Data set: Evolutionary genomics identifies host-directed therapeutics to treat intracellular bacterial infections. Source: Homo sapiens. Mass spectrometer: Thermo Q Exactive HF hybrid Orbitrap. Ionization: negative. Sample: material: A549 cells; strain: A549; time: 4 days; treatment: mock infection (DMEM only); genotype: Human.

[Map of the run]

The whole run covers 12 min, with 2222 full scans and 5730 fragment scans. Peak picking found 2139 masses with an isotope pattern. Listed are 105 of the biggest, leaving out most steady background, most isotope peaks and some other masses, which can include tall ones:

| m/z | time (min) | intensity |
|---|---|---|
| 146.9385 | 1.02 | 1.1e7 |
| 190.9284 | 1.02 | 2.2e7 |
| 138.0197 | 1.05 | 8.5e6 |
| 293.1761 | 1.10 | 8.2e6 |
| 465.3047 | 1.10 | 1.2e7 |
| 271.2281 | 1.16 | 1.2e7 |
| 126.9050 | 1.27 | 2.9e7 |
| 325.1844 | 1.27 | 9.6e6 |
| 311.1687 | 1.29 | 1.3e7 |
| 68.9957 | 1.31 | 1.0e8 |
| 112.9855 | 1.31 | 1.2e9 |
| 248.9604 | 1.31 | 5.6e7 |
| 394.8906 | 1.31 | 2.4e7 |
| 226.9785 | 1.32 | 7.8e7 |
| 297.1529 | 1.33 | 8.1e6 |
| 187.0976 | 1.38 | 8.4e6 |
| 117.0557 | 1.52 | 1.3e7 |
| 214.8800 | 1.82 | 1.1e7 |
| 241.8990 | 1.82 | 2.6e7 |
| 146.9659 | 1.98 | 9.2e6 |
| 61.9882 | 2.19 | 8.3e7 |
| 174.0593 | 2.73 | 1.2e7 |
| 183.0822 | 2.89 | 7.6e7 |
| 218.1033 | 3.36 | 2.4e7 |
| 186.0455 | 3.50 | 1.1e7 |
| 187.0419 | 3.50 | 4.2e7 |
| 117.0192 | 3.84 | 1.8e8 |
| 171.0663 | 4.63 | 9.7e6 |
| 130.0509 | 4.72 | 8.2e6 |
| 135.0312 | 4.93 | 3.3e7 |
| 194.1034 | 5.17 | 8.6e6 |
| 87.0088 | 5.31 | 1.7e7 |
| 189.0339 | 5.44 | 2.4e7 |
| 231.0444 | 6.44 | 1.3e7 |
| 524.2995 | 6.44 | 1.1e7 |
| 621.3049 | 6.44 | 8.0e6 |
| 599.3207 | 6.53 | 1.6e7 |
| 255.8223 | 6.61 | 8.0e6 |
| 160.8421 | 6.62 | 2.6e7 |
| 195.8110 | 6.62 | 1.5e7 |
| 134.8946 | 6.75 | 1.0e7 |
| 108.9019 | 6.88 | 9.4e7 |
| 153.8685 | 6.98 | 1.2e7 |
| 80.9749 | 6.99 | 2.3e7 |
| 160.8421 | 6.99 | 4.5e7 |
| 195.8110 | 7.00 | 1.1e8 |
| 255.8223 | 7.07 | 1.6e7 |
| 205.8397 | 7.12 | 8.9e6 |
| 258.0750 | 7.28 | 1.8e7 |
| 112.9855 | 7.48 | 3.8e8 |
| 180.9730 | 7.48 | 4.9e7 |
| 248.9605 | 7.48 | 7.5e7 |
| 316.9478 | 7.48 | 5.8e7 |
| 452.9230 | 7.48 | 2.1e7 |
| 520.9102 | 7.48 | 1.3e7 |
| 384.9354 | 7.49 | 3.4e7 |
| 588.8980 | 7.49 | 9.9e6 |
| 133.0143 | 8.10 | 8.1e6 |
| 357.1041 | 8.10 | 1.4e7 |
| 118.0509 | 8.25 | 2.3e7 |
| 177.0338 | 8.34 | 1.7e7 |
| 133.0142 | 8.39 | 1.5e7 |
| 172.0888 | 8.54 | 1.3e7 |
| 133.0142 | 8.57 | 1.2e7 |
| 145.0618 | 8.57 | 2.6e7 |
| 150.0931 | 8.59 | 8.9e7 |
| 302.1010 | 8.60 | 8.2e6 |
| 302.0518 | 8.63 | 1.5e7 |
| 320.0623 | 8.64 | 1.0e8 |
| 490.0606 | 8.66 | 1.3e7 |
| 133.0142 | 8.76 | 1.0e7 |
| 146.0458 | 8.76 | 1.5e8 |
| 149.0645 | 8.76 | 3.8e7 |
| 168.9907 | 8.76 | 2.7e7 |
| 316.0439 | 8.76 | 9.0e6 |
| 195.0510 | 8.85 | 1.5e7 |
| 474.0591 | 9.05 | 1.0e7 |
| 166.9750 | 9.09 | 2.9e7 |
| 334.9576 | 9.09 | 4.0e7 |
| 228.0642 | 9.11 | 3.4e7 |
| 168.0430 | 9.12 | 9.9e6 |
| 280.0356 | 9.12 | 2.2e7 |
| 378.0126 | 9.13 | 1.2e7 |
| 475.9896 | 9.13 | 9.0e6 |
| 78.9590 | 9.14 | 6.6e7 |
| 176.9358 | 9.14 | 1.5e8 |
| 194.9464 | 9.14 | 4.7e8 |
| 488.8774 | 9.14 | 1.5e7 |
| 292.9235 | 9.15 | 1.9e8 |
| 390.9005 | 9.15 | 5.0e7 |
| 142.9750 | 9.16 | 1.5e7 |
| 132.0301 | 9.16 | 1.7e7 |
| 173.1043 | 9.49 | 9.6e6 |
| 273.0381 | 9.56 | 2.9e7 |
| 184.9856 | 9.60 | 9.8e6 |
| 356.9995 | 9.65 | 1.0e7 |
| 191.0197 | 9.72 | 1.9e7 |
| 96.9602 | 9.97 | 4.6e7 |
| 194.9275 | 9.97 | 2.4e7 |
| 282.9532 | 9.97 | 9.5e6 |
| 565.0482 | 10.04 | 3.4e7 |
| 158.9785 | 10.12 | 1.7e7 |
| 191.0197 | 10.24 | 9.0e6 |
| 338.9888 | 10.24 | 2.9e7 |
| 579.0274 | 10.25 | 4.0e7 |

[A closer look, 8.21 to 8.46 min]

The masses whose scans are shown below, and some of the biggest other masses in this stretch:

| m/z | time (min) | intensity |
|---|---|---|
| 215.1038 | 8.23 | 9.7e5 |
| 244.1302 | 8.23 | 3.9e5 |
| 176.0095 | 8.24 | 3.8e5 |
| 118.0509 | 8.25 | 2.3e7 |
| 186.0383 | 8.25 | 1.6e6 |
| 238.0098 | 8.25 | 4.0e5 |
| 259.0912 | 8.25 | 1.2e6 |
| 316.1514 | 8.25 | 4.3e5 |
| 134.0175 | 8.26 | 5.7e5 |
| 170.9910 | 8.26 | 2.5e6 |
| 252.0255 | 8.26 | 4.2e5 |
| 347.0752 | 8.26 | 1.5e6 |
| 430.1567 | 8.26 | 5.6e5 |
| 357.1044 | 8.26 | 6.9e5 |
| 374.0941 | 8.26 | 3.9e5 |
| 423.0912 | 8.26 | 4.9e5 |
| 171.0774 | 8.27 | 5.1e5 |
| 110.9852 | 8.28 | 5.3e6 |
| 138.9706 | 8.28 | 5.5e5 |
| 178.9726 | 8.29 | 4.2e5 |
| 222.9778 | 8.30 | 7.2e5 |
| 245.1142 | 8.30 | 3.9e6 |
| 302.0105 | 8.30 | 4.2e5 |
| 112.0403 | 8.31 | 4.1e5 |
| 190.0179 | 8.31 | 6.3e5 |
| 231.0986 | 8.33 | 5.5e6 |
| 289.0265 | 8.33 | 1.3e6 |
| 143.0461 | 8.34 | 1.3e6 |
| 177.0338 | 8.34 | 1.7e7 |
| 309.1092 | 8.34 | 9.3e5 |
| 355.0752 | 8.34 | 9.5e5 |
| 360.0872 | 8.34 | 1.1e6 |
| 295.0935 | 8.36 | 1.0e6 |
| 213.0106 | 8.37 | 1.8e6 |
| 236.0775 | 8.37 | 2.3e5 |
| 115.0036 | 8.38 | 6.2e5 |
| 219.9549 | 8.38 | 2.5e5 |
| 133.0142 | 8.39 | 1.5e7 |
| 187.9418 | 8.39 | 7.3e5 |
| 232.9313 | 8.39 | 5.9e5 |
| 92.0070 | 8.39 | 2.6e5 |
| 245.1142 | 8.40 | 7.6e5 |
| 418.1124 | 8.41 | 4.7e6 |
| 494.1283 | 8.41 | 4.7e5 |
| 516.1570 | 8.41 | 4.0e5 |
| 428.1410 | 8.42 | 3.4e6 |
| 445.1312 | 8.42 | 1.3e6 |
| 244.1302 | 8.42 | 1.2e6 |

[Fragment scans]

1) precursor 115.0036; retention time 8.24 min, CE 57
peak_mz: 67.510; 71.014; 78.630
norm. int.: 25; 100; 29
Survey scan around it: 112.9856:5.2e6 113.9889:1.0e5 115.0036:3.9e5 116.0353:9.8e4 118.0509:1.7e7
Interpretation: Ion formula C4H3O4-; adduct and structure open. A better scan would help confirm this.

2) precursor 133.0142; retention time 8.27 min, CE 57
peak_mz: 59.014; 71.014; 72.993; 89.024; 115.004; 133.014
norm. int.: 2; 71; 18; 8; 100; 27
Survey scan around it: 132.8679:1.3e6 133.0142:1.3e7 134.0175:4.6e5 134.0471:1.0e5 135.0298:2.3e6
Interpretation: Ion formula C4H5O5-; adduct and structure open.

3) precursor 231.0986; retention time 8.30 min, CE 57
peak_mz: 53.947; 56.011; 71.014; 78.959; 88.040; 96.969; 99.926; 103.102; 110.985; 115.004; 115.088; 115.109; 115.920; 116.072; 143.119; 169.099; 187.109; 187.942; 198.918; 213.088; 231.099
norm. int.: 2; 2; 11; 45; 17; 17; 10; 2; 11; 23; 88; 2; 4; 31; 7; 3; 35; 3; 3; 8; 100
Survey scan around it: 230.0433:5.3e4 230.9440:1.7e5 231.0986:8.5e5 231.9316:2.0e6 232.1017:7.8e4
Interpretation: Ion formula C9H15N2O5-; adduct and structure open.

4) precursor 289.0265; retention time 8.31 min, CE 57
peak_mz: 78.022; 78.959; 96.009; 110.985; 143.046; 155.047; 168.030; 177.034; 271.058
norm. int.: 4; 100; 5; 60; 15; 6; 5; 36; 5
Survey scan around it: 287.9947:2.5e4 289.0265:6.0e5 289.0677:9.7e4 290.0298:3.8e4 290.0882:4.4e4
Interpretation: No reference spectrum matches. Formula candidates: C6H14N2O7PS-, score 0.12.

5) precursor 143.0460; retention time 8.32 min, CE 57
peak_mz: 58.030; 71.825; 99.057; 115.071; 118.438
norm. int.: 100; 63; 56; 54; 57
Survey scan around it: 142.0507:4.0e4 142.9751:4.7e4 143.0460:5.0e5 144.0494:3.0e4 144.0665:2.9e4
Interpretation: Likely formula C5H8N2O3 ([M-H]-, ion C5H7N2O3-). Some main peaks are unassigned, so the spectrum may be mixed.

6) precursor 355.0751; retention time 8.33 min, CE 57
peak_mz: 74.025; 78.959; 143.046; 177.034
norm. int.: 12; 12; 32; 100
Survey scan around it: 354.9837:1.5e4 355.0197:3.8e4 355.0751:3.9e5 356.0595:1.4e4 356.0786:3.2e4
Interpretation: Ion formula C10H19N4O6S2-; adduct and structure open. This ion alone may not settle the call.

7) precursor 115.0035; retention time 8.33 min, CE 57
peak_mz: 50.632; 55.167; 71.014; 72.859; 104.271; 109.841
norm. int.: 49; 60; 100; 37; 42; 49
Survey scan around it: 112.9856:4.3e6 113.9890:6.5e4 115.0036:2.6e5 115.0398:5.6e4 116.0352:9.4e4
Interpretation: Ion formula C4H3O4-; adduct and structure open. A better scan would help confirm this. Some main peaks are unassigned, so the spectrum may be mixed.

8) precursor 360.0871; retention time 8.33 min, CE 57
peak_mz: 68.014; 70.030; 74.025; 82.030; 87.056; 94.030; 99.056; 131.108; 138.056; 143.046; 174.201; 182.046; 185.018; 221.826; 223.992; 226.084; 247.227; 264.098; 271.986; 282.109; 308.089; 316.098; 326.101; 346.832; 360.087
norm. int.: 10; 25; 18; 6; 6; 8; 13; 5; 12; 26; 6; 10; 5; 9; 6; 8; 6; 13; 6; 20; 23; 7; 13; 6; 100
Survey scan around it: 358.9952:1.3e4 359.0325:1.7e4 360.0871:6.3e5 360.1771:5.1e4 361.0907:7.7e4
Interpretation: Tentative composition C13H18N3O7S-.
Ranked candidates for C13H19N3O7S [M-H]-:
C=C(C=O)NC(CCC(=O)NC(CS)C(=O)NCC(=O)O)C(=O)O: 18%
O=C(O)CNC(=O)C1CSCCC(=O)NC(C(=O)O)CCC(=O)N1: 14%
other: 68%

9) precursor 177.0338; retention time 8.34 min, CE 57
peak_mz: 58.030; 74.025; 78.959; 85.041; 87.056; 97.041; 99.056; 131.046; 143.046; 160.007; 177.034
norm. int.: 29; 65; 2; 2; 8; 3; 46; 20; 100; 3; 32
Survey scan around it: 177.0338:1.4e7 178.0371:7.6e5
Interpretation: Neutral formula C5H10N2O3S ([M-H]-); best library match Cys-gly, SMILES NC(CS)C(O)=NCC(=O)O.

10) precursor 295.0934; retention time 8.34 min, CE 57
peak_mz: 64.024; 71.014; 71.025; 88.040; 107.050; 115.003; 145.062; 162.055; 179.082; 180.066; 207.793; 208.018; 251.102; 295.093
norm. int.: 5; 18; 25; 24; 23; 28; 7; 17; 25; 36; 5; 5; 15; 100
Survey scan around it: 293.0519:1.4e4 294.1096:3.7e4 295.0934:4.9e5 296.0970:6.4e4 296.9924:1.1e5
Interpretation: [M-H]- of C13H16N2O6; probably Tyrosyl-Aspartate, NC(Cc1ccc(O)cc1)C(=O)NC(CC(=O)O)C(=O)O or a near isomer.

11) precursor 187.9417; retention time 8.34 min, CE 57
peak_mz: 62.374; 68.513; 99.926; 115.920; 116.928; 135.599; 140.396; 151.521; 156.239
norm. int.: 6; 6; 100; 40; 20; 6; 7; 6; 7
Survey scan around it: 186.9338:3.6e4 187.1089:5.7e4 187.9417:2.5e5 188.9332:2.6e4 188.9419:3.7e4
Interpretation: Reads as inorganic or metal-containing ion.

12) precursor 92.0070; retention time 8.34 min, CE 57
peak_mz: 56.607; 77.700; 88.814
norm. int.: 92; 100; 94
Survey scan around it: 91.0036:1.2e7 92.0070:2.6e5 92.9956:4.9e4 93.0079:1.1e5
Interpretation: Tentative composition C2H3O4-. The selected precursor is its M+1 isotope peak.

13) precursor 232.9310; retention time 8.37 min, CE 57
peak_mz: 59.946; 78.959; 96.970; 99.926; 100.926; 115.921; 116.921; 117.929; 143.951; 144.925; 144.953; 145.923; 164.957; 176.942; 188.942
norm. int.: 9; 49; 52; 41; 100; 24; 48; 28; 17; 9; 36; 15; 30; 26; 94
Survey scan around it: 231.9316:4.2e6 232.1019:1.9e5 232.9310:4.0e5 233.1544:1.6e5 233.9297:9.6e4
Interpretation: Reads as inorganic or metal-containing ion.

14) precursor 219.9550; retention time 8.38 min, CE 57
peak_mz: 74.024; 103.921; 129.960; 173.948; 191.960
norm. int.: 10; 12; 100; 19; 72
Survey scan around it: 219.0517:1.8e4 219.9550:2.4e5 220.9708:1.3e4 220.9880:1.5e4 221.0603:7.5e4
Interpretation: Reads as inorganic or metal-containing ion.

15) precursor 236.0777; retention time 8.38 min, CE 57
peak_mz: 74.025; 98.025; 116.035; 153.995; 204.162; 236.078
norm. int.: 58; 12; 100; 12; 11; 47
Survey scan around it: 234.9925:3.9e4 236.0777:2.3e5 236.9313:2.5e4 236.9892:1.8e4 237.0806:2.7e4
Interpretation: Likely formula C8H15NO7 ([M-H]-, ion C8H14NO7-).

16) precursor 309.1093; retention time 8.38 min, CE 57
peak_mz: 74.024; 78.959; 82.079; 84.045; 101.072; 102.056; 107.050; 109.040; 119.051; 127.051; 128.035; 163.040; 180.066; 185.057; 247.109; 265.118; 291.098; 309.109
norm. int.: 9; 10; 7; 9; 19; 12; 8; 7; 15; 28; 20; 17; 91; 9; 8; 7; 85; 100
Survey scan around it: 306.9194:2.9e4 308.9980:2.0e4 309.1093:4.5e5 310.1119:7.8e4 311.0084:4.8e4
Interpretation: Ion formula C14H17N2O6-; adduct and structure open.

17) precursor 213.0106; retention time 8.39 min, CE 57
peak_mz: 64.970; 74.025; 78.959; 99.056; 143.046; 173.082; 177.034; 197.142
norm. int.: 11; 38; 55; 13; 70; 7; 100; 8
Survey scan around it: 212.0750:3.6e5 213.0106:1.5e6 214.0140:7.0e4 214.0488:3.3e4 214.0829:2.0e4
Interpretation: Comes out with scan 9, and the two masses fit one molecule, C5H10N2O3S, as [M-H]- there and [M+Cl]- here. [M+Cl]- of C5H10N2O3S: Cys-gly, NC(CS)C(=O)NCC(=O)O, or an isomer much like it. Class: Carboxylic acids and derivatives.

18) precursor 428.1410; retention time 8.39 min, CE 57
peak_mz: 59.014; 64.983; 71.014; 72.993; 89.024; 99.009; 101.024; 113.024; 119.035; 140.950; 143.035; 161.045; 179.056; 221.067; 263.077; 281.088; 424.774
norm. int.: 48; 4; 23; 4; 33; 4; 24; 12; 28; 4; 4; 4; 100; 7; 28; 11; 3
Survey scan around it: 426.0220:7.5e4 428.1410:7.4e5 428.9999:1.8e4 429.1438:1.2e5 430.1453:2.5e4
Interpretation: [M+HCOO]-, C14H25NO11, OC1C(OC2C(CO)OC(O)C(NC(C)=O)C2O)OC(CO)C(O)C1O, Gal.beta.1-4GlcNAc [level 2] Isomers are not excluded.

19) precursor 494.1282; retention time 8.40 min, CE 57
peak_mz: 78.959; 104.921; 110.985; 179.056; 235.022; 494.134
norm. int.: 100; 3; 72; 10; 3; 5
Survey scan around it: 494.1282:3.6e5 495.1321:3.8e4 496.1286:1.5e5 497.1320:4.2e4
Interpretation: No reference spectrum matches. Formula candidates: C15H29NO15P-, score 0.88.

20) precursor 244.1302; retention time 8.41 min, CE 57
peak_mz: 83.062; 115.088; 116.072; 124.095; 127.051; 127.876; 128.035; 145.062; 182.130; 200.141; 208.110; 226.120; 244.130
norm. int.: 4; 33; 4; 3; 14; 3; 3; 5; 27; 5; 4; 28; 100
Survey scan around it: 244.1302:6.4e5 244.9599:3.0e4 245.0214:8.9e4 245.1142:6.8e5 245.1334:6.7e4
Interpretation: [M-H]- of C10H19N3O4; a weak lead is H-Val-Gln-OH, CC(C)C(N)C(=O)NC(CCC(N)=O)C(=O)O or something close to it. Class: Carboxylic acids and derivatives.

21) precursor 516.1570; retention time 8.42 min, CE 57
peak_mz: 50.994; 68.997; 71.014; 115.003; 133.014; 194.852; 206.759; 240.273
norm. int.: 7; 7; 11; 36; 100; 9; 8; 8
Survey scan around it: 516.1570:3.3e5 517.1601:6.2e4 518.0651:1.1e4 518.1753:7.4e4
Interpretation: Tentative composition C18H30NO16-. A better scan would help confirm this.

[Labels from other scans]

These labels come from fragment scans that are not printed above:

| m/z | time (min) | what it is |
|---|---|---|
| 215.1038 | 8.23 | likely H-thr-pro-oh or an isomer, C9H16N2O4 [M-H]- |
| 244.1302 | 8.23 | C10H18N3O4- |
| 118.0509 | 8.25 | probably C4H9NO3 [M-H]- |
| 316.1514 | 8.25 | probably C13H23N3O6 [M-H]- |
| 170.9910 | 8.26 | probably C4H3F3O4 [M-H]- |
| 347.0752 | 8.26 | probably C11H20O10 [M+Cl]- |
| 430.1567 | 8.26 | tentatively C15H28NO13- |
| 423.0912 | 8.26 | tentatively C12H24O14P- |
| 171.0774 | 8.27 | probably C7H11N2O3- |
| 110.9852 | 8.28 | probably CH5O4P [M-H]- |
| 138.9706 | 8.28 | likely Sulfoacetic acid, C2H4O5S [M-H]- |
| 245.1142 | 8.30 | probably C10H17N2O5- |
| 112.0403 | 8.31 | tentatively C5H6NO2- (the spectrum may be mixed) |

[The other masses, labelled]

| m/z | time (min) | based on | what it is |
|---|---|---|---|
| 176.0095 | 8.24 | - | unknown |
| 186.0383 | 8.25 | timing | probably [M-H+HCOONa]- of the molecule that gives 118.0509 (C4H9NO3) |
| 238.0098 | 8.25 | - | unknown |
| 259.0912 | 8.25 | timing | probably [2M+Na-2H]- of the molecule that gives 118.0509 (C4H9NO3) |
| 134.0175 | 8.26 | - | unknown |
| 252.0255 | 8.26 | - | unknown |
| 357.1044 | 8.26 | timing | probably [M+HCOO]- of the molecule that gives 347.0752 (C11H20O10) |
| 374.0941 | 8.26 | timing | probably [M+NO3]- of the molecule that gives 347.0752 (C11H20O10) |
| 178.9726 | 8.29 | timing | probably [M-H+HCOONa]- of the molecule that gives 110.9852 (CH5O4P) |
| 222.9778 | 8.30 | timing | probably [2M-H]- of the molecule that gives 110.9852 (CH5O4P) |
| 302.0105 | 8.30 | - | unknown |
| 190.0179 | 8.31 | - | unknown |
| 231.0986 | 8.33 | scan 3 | C9H15N2O5- |
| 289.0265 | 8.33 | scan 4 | unknown |
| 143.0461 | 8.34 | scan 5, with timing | C5H7N2O3-, probably an in-source fragment of the molecule that gives 177.0338 (putatively Cys-gly) |
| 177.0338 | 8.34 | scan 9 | putatively Cys-gly, C5H10N2O3S [M-H]- |
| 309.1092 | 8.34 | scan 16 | C14H17N2O6- |
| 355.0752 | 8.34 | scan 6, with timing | probably [2M-H]- of the molecule that gives 177.0338 (putatively Cys-gly) |
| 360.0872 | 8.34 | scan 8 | tentatively C13H18N3O7S- |
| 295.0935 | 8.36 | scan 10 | likely Tyrosyl-Aspartate or an isomer, C13H16N2O6 [M-H]- |
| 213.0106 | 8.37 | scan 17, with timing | probably [M+Cl]- of the molecule that gives 177.0338 (putatively Cys-gly) |
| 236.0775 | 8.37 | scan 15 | probably C8H15NO7 [M-H]- |
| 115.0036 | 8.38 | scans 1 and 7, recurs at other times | probably C4H3O4- (perhaps background, or a peak's tail) |
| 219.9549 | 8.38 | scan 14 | probably an inorganic or metal-containing ion |
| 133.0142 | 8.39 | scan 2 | C4H5O5- |
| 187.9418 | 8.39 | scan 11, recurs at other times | probably an inorganic or metal-containing ion (perhaps background, or a peak's tail) |
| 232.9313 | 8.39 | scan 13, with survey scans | probably an isotope peak of 231.9316 |
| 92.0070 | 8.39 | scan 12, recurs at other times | perhaps an isotope peak of C2H3O4- (perhaps background, or a peak's tail) |
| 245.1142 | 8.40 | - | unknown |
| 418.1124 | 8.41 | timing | probably [M+Cl]- of the molecule that gives 428.1410 (putatively Gal.beta.1-4GlcNAc or an isomer) |
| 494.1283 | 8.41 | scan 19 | unknown |
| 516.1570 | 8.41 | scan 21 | tentatively C18H30NO16- |
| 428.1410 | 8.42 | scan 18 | putatively Gal.beta.1-4GlcNAc or an isomer, C14H25NO11 [M+HCOO]- |
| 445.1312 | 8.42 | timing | probably [M+NO3]- of the molecule that gives 428.1410 (putatively Gal.beta.1-4GlcNAc or an isomer) |
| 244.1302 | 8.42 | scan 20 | tentatively H-Val-Gln-OH or an isomer, C10H19N3O4 [M-H]- |

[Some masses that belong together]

- At 8.25 min, 3 masses probably come from one molecule, C4H9NO3: 118.0509 [M-H]-, 186.0383 [M-H+HCOONa]- and 259.0912 [2M+Na-2H]-.
- At 8.26 min, 3 masses probably come from one molecule, C11H20O10: 347.0752 [M+Cl]-, 357.1044 [M+HCOO]- and 374.0941 [M+NO3]-.
- At 8.28 min, 3 masses probably come from one molecule, CH5O4P: 110.9852 [M-H]-, 178.9726 [M-H+HCOONa]- and 222.9778 [2M-H]-.
- At 8.34 min, 4 masses probably come from one molecule, putatively Cys-gly (C5H10N2O3S): 177.0338 [M-H]-, 213.0106 [M+Cl]-, 355.0752 [2M-H]- and 143.0461 fragment.
- At 8.42 min, 3 masses probably come from one molecule, putatively Gal.beta.1-4GlcNAc or an isomer (C14H25NO11): 428.1410 [M+HCOO]-, 418.1124 [M+Cl]- and 445.1312 [M+NO3]-.